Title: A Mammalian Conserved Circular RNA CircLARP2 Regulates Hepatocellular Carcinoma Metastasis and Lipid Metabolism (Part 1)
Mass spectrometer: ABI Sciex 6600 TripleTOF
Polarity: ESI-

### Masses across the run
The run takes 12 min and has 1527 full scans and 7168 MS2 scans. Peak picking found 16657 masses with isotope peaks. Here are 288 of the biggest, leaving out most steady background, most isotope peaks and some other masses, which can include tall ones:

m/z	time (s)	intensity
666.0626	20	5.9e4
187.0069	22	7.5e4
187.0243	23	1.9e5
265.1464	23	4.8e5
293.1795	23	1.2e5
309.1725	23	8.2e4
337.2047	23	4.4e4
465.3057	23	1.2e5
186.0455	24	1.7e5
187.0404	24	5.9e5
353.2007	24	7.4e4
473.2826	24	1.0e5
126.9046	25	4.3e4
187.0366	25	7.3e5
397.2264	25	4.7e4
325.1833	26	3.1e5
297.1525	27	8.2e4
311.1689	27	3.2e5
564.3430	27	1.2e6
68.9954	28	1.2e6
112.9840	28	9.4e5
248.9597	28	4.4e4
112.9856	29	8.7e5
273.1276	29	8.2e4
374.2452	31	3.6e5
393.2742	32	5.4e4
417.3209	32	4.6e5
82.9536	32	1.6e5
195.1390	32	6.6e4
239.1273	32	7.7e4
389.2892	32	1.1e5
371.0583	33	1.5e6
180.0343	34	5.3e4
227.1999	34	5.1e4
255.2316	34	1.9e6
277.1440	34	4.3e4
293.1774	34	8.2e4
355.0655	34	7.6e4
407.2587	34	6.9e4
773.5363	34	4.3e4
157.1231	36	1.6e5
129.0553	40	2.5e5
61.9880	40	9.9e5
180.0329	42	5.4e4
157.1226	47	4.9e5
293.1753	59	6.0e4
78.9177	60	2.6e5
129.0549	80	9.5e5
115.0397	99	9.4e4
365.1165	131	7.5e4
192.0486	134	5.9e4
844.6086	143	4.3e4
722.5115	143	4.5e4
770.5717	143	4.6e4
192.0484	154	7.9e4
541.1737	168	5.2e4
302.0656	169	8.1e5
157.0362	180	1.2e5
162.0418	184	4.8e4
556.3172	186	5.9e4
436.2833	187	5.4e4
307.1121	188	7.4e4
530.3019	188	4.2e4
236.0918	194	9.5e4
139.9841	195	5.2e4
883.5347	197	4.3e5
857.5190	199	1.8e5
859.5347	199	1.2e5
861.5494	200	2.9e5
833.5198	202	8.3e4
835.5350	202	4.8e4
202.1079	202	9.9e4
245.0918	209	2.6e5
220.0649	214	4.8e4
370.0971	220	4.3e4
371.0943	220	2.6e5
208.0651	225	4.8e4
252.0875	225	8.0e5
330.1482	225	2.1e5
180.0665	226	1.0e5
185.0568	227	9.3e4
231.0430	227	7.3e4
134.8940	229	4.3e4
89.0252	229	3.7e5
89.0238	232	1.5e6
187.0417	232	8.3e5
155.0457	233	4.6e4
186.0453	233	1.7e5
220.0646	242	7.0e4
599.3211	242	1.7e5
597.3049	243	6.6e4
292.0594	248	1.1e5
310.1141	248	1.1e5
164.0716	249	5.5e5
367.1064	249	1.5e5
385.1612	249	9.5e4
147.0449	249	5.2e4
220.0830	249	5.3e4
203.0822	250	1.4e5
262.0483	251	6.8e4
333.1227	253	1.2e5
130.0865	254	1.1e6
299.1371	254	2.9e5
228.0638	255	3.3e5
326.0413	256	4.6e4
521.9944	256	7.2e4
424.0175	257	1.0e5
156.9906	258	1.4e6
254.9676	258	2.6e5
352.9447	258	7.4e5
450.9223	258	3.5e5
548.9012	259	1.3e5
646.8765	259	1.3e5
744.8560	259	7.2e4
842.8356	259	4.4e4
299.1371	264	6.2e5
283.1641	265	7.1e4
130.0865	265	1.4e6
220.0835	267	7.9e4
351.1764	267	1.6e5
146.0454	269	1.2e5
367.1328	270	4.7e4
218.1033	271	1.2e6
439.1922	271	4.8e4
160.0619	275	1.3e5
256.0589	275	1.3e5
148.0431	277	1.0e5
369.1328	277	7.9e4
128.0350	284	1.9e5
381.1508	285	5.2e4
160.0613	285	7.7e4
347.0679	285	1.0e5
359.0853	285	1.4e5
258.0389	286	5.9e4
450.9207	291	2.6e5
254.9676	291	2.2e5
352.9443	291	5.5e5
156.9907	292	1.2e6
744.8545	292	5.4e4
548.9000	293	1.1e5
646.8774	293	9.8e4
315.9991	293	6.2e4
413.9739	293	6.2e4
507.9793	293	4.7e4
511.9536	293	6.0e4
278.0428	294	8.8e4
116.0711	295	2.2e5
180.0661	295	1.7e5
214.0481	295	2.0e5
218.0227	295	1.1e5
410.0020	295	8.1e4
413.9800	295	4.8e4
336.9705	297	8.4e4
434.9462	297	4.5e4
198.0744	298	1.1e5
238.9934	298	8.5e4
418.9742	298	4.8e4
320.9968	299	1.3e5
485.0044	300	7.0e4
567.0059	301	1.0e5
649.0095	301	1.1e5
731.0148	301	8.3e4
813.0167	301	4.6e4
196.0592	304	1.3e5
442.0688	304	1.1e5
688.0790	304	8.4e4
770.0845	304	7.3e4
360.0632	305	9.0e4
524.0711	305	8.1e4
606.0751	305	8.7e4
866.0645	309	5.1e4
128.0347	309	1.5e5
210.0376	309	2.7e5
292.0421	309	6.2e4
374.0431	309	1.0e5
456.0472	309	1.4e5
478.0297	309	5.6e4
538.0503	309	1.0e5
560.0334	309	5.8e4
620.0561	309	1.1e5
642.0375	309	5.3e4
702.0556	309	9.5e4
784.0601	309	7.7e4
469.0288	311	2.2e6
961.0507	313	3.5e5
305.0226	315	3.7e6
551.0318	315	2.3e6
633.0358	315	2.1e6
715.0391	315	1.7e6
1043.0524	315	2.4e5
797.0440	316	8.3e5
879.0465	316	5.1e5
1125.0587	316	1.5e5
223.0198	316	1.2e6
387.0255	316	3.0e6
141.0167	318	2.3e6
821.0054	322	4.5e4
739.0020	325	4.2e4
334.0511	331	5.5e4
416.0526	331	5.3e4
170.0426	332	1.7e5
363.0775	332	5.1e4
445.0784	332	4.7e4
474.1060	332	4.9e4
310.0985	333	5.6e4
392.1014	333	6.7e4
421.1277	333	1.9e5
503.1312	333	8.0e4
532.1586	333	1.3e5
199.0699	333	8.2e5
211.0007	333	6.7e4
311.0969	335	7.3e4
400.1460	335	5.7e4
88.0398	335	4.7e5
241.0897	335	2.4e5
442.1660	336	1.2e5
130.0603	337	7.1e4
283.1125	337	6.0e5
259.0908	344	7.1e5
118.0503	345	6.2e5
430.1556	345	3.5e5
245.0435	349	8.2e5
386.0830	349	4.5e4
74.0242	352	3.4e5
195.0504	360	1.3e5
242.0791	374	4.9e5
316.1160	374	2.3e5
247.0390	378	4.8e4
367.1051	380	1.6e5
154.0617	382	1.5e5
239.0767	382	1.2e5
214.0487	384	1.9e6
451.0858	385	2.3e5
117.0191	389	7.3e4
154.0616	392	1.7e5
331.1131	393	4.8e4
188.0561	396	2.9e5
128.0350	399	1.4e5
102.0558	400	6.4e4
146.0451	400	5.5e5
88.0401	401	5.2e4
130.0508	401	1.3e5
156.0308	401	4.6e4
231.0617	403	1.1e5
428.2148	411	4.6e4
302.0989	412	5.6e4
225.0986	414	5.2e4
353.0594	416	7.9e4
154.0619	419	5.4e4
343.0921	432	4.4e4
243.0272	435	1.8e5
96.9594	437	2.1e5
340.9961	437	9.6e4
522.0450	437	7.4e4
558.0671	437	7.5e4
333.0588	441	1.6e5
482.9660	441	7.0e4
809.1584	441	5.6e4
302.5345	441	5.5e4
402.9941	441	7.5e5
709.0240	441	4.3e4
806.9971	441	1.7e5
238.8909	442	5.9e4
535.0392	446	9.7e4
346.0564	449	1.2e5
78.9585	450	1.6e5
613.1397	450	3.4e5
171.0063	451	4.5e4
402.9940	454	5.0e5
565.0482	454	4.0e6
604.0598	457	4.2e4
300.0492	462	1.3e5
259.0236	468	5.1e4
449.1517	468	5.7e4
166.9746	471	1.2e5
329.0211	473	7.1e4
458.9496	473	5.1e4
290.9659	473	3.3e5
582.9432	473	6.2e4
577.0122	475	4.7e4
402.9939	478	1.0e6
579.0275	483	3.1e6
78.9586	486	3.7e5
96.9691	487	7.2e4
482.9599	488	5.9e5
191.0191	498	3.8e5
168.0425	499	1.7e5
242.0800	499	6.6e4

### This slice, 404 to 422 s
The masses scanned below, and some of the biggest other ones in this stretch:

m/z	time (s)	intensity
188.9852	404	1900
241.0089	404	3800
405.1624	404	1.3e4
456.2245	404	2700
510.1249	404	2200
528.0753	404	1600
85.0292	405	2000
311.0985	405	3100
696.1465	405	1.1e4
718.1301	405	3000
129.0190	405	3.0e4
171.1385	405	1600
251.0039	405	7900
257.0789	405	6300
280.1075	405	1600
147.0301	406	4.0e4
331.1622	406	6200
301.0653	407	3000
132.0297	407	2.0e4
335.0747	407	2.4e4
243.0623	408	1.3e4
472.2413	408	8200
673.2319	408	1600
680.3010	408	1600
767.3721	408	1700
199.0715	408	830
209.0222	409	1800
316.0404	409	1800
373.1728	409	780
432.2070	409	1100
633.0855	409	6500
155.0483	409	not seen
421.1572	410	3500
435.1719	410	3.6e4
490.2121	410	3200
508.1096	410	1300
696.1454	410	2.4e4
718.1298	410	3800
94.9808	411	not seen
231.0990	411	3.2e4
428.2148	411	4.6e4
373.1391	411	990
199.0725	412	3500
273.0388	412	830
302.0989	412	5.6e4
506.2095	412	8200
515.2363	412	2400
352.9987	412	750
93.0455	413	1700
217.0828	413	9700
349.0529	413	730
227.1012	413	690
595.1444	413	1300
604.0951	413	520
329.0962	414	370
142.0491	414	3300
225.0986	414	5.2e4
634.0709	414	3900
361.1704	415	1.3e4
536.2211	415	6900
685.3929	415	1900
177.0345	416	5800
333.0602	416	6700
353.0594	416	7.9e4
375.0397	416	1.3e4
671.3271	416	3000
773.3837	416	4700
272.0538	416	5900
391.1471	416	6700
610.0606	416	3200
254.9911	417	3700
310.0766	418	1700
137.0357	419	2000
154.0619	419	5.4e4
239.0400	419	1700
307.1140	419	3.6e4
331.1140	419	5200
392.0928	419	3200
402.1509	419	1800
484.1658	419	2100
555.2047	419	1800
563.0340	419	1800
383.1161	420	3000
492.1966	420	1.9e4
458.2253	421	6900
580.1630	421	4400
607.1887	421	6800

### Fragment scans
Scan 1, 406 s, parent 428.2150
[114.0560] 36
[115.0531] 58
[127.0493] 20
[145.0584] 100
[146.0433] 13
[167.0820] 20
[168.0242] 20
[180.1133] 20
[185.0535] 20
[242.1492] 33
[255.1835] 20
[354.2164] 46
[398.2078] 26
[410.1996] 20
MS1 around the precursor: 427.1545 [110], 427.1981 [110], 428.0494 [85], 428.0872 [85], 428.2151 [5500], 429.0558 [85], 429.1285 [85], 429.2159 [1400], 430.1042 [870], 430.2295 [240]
By mass alone: 114.0560 C5H8NO2-.

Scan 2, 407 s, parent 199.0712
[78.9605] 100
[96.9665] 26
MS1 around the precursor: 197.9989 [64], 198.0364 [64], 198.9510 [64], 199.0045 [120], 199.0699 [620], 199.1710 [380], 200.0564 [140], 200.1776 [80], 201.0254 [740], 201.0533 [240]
Ion formula probably C8H11N2O4-. May be an in-source fragment. Some main peaks are unassigned, so the spectrum may be mixed. The spectrum may be mixed.

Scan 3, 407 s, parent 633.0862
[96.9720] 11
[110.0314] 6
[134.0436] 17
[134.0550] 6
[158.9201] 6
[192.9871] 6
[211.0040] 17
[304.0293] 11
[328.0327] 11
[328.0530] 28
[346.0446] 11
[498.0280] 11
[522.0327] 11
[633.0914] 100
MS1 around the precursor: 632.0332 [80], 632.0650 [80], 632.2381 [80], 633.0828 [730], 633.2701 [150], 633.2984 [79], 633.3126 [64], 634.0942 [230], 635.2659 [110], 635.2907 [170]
Ion formula probably C19H23N8O13P2-.
Candidates for C19H24N8O13P2 [M-H]-, with the chance of each: Nc1ccn(C2OC(COP(=O)(O)OC3C(CO)OC(n4cnc5c(N)ncnc54)C3O)C3OP(=O)(O)OC32)c(=O)n1, p=38%; Nc1ccn(C2OC(COP(=O)(O)OC3C(COP(=O)=O)OC(n4cnc5c(N)ncnc54)C3O)C(O)C2O)c(=O)n1, p=6%; Nc1ccn(C2OC3COP(=O)(O)OC4C(O)C(COP(=O)(O)OC2C3O)OC4n2cnc3c(N)ncnc32)c(=O)n1, p=6%; not listed, p=50%

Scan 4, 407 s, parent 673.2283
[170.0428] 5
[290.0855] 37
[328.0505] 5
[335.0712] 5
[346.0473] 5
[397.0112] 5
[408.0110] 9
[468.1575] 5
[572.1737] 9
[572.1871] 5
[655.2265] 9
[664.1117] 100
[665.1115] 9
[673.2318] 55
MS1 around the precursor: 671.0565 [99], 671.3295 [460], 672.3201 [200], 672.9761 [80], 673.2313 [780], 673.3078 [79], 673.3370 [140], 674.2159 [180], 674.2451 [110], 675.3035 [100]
Ion formula probably C25H41N2O19-. This scan alone may not settle the call.

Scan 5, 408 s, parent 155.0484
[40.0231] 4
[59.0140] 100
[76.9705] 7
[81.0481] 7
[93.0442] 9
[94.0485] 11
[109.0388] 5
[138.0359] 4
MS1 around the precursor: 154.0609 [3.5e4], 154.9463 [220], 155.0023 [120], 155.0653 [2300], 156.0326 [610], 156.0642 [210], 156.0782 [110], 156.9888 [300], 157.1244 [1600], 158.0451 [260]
Formula candidates: C4H12O4P-, score 0.42.

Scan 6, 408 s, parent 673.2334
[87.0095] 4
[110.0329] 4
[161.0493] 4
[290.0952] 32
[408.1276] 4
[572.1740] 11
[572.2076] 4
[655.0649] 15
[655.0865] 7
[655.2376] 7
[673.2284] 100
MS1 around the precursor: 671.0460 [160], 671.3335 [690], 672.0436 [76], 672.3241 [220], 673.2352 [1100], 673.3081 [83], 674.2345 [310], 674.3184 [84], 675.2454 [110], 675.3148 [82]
Ion formula probably C25H41N2O19-.
Peaks: m/z 673.2284 precursor; m/z 290.0952 C22H12N-; m/z 87.0095 C3H3O3-

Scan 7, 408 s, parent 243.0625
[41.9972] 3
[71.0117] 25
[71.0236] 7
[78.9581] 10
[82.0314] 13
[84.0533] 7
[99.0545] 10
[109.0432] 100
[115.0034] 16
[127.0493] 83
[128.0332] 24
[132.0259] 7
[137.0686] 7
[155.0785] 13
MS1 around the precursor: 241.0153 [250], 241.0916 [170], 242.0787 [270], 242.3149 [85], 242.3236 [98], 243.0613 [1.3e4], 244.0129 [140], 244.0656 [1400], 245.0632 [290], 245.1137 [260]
The ion is C9H11N2O6-. This ion alone may not settle the call. Some main peaks are unassigned, so the spectrum may be mixed.

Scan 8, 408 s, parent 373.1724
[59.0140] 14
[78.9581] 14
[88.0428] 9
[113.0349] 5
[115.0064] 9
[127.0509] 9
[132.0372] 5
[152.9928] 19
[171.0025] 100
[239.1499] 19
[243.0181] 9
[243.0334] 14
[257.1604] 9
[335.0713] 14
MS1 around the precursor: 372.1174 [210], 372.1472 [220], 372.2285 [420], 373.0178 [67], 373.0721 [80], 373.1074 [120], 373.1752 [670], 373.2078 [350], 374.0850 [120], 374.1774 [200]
Ion formula probably C15H25N4O7-. The call may need more than this one scan. Some main peaks are unassigned, so the spectrum may be mixed. The spectrum may be mixed.

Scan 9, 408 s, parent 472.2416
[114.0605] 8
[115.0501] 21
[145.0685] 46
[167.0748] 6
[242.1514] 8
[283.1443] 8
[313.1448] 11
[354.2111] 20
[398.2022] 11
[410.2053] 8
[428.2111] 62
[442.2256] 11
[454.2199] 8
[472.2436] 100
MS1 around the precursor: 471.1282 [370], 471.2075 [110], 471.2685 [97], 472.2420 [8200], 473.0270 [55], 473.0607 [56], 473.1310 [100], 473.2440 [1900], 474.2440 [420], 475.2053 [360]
Ion formula probably C20H34N5O8-. The call may need more than this one scan.
Peaks: m/z 472.2436 precursor; m/z 428.2111 C18H30N5O7- (loss of C2H4O); m/z 410.2053 C18H28N5O6- (loss of C2H6O2); m/z 398.2022 C17H28N5O6- (loss of C3H6O2); m/z 283.1443 C17H19N2O2-; m/z 242.1514 C11H20N3O3-

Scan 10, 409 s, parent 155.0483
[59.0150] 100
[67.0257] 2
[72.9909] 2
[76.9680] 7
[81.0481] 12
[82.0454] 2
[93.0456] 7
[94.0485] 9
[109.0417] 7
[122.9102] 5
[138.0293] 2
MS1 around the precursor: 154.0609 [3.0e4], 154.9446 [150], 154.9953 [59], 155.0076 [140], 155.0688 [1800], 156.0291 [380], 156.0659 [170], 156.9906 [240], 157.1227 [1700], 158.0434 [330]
Formula candidates: C4H12O4P-, score 0.53. Losses from the precursor: C2H2O3 to 81.0481. By mass alone: 59.0150 C2H3O2-.

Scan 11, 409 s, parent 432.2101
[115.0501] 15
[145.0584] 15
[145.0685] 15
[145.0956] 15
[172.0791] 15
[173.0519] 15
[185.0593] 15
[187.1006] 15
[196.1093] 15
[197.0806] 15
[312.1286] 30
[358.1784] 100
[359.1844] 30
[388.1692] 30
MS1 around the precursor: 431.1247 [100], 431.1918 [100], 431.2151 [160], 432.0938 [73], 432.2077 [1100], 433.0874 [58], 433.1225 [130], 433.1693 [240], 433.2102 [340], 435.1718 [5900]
By mass alone: 115.0501 C4H7N2O2-.

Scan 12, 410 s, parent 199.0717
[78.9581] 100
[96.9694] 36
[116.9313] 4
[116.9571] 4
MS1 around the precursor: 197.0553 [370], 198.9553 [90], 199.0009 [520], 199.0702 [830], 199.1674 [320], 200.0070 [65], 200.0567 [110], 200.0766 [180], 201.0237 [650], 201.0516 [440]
Reads as inorganic or metal-containing ion. The spectrum may be mixed.

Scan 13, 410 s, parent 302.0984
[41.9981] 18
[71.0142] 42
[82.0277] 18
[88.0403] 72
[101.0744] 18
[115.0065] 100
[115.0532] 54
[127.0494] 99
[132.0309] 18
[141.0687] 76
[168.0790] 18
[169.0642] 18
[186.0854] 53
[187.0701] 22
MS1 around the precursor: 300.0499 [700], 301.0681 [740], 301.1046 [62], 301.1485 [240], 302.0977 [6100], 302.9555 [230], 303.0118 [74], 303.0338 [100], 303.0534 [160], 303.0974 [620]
By mass alone: 88.0403 C3H6NO2-, 71.0142 C3H3O2-.

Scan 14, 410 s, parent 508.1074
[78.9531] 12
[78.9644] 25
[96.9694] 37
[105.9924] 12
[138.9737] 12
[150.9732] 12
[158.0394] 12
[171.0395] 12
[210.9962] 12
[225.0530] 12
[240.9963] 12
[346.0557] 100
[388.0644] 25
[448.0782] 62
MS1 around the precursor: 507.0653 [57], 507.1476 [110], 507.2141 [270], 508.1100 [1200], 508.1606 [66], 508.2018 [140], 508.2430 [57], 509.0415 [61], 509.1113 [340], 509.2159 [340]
Losses from the precursor: C6H10O5 to 346.0557. By mass alone: 171.0395 C6H7N2O4-.

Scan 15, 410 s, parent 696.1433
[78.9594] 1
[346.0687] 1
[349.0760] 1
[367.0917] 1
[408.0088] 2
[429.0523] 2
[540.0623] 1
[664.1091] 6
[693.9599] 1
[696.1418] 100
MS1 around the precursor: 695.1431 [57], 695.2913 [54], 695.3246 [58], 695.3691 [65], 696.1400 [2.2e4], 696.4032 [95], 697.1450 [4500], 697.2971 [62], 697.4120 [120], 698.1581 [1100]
Formula candidates: C29H30NO19-, score 0.74. If right, neutral C29H31NO19, [M-H]-. Assuming C29H30NO19-: fragment formulas: 664.1091 C28H26NO18-, 540.0623 C21H18NO16-, 429.0523 C13H17O16-, 349.0760 C13H17O11-.

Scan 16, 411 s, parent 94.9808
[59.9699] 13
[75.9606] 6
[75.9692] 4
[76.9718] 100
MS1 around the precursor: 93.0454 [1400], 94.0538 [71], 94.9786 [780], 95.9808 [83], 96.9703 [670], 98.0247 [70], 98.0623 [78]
The ion is CH3O3S-. This scan alone may not settle the call.

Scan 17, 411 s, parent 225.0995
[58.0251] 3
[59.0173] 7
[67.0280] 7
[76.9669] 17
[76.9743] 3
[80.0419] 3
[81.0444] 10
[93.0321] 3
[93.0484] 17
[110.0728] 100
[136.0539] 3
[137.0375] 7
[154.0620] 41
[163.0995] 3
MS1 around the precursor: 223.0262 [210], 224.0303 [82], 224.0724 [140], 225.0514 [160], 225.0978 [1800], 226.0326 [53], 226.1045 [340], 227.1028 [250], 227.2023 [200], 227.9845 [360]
[M-H]- of Carnosine (C9H14N4O3); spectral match. NCCC(=O)NC(Cc1c[nH]cn1)C(=O)O A positional isomer or stereoisomer could give the same spectrum.
Peaks: m/z 163.0995 C8H11N4- (loss of CH2O3); m/z 154.0620 C6H8N3O2- from *NC(Cc1c[nH]cn1)C(=O)O; m/z 110.0728 C5H8N3-; m/z 81.0444 C4H5N2- from *Cc1c[nH]cn1

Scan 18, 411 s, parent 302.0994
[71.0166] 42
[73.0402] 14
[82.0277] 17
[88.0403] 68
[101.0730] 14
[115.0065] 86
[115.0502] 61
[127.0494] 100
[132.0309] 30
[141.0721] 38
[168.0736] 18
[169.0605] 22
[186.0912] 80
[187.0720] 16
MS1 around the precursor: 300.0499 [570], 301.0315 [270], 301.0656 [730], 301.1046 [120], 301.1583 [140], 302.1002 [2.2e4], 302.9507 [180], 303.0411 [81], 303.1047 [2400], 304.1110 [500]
The ion is C11H16N3O7-.

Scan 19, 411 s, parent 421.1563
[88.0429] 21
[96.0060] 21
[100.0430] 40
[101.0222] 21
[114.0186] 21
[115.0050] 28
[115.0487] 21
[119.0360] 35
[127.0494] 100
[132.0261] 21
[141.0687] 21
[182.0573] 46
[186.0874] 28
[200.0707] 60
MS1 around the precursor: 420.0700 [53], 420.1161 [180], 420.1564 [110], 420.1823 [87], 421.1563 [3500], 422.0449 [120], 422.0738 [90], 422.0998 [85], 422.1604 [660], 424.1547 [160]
Ion formula probably C15H25N4O10-. This scan alone may not settle the call.

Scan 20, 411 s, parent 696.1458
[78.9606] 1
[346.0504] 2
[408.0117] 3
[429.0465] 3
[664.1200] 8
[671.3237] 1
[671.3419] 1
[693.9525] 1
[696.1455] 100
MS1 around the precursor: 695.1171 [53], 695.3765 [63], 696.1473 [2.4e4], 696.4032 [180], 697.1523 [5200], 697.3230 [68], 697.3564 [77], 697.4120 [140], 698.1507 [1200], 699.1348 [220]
Formula candidates: C29H30NO19-, score 0.29. Losses from the precursor: CH4O to 664.1200.

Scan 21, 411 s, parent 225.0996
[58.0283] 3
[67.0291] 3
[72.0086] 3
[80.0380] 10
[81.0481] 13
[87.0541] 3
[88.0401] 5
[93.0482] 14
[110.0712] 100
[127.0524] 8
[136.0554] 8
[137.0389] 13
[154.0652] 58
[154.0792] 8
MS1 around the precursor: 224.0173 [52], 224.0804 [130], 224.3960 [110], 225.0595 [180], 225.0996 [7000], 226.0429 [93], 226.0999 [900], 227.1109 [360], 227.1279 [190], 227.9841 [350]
C9H14N4O3, seen as [M-H]-. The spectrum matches Carnosine, NCCC(=O)NC(Cc1c[nH]cn1)C(=O)O (MSI level 2).
Peaks: m/z 127.0524 C5H7N2O2- (loss of C4H6N2O); m/z 110.0712 C5H8N3-; m/z 88.0401 C3H6NO2-; m/z 72.0086 C2H2NO2-; m/z 67.0291 C3H3N2-

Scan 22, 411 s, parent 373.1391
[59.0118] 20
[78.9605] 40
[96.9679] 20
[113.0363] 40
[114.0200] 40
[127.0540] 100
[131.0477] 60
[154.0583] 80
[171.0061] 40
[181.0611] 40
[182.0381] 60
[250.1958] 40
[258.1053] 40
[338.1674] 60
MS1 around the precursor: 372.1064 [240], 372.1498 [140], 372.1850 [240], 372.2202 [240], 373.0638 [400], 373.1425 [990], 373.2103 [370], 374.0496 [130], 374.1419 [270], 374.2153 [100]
By mass alone: 114.0200 C4H4NO3-.

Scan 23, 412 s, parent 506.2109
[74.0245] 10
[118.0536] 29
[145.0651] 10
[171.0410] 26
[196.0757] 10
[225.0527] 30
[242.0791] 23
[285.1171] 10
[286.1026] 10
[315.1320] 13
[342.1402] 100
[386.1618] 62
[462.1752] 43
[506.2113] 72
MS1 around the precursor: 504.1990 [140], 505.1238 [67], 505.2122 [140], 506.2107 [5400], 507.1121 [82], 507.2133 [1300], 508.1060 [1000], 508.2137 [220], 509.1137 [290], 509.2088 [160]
By mass alone: 74.0245 C2H4NO2-.

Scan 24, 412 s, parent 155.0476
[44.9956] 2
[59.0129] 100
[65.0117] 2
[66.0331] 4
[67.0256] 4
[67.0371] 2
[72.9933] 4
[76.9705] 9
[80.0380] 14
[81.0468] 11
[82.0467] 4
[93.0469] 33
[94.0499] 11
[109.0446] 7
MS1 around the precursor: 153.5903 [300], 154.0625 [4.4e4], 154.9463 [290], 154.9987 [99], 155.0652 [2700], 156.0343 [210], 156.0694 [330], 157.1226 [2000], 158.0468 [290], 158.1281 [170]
Ion formula probably C6H7N2O3-. May be an in-source fragment.
Peaks: m/z 93.0469 C5H5N2- (loss of CH2O3); m/z 81.0468 C4H5N2- (loss of C2H2O3); m/z 72.9933 C2HO3- (loss of C4H6N2); m/z 59.0129 C2H3O2- (loss of C4H4N2O)

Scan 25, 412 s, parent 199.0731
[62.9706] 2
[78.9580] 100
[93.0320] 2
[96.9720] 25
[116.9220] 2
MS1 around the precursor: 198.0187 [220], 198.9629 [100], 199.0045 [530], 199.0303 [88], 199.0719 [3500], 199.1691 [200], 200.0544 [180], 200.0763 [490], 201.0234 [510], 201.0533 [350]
The ion is C8H11N2O4-. This ion alone may not settle the call. Some main peaks are unassigned, so the spectrum may be mixed.

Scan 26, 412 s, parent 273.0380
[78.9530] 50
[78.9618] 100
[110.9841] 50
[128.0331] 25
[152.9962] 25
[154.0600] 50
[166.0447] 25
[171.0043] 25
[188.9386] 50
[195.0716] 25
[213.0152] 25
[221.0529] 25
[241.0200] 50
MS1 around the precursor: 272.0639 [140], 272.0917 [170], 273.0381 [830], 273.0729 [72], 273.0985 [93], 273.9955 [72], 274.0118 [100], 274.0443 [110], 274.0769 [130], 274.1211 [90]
The ion is C7H14O9P-. Some main peaks are unassigned, so the spectrum may be mixed.

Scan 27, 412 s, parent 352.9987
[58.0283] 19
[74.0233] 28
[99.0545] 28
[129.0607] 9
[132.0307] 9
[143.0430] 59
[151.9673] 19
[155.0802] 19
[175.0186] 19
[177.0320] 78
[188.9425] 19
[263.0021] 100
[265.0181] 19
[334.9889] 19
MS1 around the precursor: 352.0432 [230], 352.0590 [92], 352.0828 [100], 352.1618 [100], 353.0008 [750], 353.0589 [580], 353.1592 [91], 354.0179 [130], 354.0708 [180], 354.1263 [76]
By mass alone: 74.0233 C2H4NO2-. Commonly read as 74.0233 (glycinate), though other structures fit. The spectrum may be mixed.

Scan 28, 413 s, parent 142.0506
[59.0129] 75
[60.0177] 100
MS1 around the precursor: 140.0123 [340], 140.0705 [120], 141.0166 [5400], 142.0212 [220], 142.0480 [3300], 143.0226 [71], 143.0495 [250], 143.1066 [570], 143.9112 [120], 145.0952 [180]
Likely formula C6H9NO3 ([M-H]-, ion C6H8NO3-). Some main peaks are unassigned, so the spectrum may be mixed.

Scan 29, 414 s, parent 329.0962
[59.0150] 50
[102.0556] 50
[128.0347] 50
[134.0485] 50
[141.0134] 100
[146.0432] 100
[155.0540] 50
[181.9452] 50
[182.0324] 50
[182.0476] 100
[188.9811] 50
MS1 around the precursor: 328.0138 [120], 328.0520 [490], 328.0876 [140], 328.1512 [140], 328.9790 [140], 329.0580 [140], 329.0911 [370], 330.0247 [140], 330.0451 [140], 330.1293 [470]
Ion formula probably C11H18N2NaO8-. This ion alone may not settle the call.

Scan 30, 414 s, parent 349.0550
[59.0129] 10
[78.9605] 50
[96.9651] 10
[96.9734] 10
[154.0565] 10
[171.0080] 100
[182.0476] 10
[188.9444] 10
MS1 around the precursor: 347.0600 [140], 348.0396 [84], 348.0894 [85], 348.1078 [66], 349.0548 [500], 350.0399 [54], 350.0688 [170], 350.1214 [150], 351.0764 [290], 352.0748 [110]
Ion formula probably C9H18O12P-. This scan alone may not settle the call.

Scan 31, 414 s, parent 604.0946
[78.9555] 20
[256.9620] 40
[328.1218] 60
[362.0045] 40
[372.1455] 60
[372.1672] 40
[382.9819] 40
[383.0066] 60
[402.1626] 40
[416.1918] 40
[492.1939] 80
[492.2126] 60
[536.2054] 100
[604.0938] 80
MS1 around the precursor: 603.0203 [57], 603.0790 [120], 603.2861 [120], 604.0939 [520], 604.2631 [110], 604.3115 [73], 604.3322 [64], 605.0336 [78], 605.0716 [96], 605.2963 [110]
Ion formula probably C18H28N3O16P2-. This scan alone may not settle the call.

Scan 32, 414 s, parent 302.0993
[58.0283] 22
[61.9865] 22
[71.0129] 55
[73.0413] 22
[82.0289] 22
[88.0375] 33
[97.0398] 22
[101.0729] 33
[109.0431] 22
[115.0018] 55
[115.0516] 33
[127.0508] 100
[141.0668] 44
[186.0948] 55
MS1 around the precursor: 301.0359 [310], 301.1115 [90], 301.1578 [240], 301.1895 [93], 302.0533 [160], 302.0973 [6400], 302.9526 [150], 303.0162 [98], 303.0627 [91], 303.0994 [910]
The ion is C11H16N3O7-.
Peaks: m/z 141.0668 C6H9N2O2-; m/z 127.0508 C5H7N2O2-; m/z 115.0516 C4H7N2O2-; m/z 101.0729 C4H9N2O-; m/z 97.0398 C4H5N2O-; m/z 82.0289 C4H4NO-; m/z 73.0413 C2H5N2O-; m/z 71.0129 C3H3O2-

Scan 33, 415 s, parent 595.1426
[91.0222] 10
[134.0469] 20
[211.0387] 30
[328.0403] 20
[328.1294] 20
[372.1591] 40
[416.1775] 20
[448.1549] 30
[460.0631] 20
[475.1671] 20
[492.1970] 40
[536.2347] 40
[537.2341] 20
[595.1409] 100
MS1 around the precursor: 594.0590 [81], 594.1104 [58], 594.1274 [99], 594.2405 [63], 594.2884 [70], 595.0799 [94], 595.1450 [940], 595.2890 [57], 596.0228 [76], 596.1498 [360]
Ion formula probably C20H24N10O10P-. This scan alone may not settle the call.
Candidates for C20H25N10O10P [M-H]-, with the chance of each: Nc1ncnc2c1ncn2C1OC(COP(=O)(O)OC2C(CO)OC(n3cnc4c(N)ncnc43)C2O)C(O)C1O, p=26%; Nc1ncnc2c1ncn2C1OC(COP(=O)(O)OC2C(O)C(CO)OC2n2cnc3c(N)ncnc32)C(O)C1O, p=5%; not listed, p=69%
Peaks: m/z 595.1409 precursor; m/z 416.1775 C17H22N9O4-

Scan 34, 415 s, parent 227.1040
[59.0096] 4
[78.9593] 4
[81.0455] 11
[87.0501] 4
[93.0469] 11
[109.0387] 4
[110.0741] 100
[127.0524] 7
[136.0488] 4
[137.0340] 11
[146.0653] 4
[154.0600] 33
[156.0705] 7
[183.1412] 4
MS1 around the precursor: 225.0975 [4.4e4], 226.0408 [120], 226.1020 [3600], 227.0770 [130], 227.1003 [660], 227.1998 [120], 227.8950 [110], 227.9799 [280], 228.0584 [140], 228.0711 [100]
Losses from the precursor: C6H10O4 to 81.0455. By mass alone: 81.0455 C4H5N2-.

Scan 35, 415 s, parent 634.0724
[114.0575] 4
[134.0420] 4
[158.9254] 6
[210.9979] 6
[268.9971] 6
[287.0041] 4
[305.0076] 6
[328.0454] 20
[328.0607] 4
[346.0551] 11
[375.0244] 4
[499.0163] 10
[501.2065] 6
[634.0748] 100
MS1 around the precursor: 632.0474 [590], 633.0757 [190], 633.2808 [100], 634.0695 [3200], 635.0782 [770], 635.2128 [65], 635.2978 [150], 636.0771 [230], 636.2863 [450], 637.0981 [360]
Ion formula probably C19H22N7O14P2-.
Candidates for C19H23N7O14P2 [M-H]-, with the chance of each: Nc1ncnc2c1ncn2C1OC(COP(=O)=O)C(OP(=O)(O)OCC2OC(n3ccc(=O)[nH]c3=O)C(O)C2O)C1O, p=6%; Nc1ncnc2c1ncn2C1OC(COCC2OC(n3cccnc3=O)C(O)C2OP(=O)(O)O)C(O)=C1OP(=O)(O)O, p=5%; Nc1ncnc2c1ncn2C1OC(CO)C(OP(=O)(O)OCC2OC(n3ccc(O)nc3=O)=CC2OP(=O)(O)O)C1O (in silico), p=5%; not listed, p=84%

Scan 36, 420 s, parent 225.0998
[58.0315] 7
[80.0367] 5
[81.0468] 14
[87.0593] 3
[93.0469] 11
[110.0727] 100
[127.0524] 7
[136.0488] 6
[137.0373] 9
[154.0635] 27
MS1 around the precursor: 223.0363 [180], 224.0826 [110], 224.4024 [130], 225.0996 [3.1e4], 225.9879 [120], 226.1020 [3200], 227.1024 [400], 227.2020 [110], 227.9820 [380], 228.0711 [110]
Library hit: Carnosine; C9H14N4O3; [M-H]-; NCCC(=O)NC(Cc1c[nH]cn1)C(=O)O. No standard was run, so an isomer is possible.
Peaks: m/z 127.0524 C5H7N2O2- (loss of C4H6N2O); m/z 110.0727 C5H8N3-; m/z 93.0469 C5H5N2-; m/z 81.0468 C4H5N2- from *Cc1c[nH]cn1

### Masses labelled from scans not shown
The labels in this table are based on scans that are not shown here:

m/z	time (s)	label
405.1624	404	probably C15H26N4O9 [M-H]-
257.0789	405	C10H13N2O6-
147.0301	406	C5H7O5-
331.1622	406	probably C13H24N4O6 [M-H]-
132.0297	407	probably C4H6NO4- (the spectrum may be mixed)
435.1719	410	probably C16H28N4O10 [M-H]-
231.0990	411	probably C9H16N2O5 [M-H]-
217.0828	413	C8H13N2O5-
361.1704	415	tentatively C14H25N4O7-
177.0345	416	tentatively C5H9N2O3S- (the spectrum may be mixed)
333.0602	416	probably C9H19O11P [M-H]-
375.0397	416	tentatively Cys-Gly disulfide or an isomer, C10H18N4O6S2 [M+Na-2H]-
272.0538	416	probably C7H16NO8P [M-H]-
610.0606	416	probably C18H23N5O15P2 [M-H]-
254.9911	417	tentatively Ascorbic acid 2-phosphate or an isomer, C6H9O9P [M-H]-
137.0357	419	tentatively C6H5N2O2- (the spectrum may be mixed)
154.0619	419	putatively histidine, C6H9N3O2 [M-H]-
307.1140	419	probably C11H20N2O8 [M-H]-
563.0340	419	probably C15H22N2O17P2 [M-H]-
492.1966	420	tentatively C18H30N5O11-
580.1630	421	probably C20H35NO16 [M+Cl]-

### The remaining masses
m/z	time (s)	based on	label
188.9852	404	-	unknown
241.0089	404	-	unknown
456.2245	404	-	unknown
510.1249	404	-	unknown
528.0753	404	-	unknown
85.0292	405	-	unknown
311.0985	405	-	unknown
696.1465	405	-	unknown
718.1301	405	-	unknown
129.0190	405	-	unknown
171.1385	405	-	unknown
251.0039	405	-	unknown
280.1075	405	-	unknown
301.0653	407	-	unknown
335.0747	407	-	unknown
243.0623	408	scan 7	probably C9H11N2O6- (the spectrum may be mixed)
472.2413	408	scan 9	tentatively C20H34N5O8-
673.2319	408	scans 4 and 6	tentatively C25H41N2O19-
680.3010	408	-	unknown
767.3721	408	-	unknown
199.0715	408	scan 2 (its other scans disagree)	tentatively C8H11N2O4- (the spectrum may be mixed)
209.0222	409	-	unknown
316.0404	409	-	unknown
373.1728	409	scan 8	tentatively C15H25N4O7- (the spectrum may be mixed)
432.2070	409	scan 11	unknown
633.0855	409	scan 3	tentatively C19H23N8O13P2-
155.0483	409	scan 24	tentatively C6H7N2O3- (not in the survey scan, so doubtful)
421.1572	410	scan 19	tentatively C15H25N4O10-
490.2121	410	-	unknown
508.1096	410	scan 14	unknown
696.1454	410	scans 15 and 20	unknown
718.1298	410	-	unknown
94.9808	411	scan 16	probably CH3O3S- (not in the survey scan, so doubtful)
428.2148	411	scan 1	unknown
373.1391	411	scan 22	unknown
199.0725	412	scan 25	probably C8H11N2O4- (the spectrum may be mixed)
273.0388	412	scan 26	probably C7H14O9P- (the spectrum may be mixed)
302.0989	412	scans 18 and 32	probably C11H16N3O7-
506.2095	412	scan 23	unknown
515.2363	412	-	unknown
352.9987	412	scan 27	unknown
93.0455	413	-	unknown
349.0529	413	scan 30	tentatively C9H18O12P-
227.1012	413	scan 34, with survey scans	probably an isotope peak of 225.0986
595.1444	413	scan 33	tentatively C20H24N10O10P-
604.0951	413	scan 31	tentatively C18H28N3O16P2-
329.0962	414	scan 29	tentatively C11H18N2NaO8-
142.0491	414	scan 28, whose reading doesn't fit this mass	unknown
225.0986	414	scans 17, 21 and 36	putatively Carnosine, C9H14N4O3 [M-H]-
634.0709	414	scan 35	tentatively C19H22N7O14P2-
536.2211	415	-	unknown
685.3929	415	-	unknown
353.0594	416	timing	probably [M-H]- of the molecule that gives 375.0397 (tentatively Cys-Gly disulfide or an isomer)
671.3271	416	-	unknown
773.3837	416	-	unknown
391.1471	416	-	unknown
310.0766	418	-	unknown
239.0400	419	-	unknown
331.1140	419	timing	probably [2M+Na-2H]- of the molecule that gives 154.0619 (putatively histidine)
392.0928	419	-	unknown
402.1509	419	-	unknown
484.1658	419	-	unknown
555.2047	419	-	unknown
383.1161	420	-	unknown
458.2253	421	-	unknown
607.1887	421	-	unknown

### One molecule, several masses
- At 416 s, 2 masses probably come from one molecule, tentatively Cys-Gly disulfide or an isomer (C10H18N4O6S2): 375.0397 [M+Na-2H]- and 353.0594 [M-H]-.
- At 419 s, 2 masses probably come from one molecule, putatively histidine (C6H9N3O2): 154.0619 [M-H]- and 331.1140 [2M+Na-2H]-.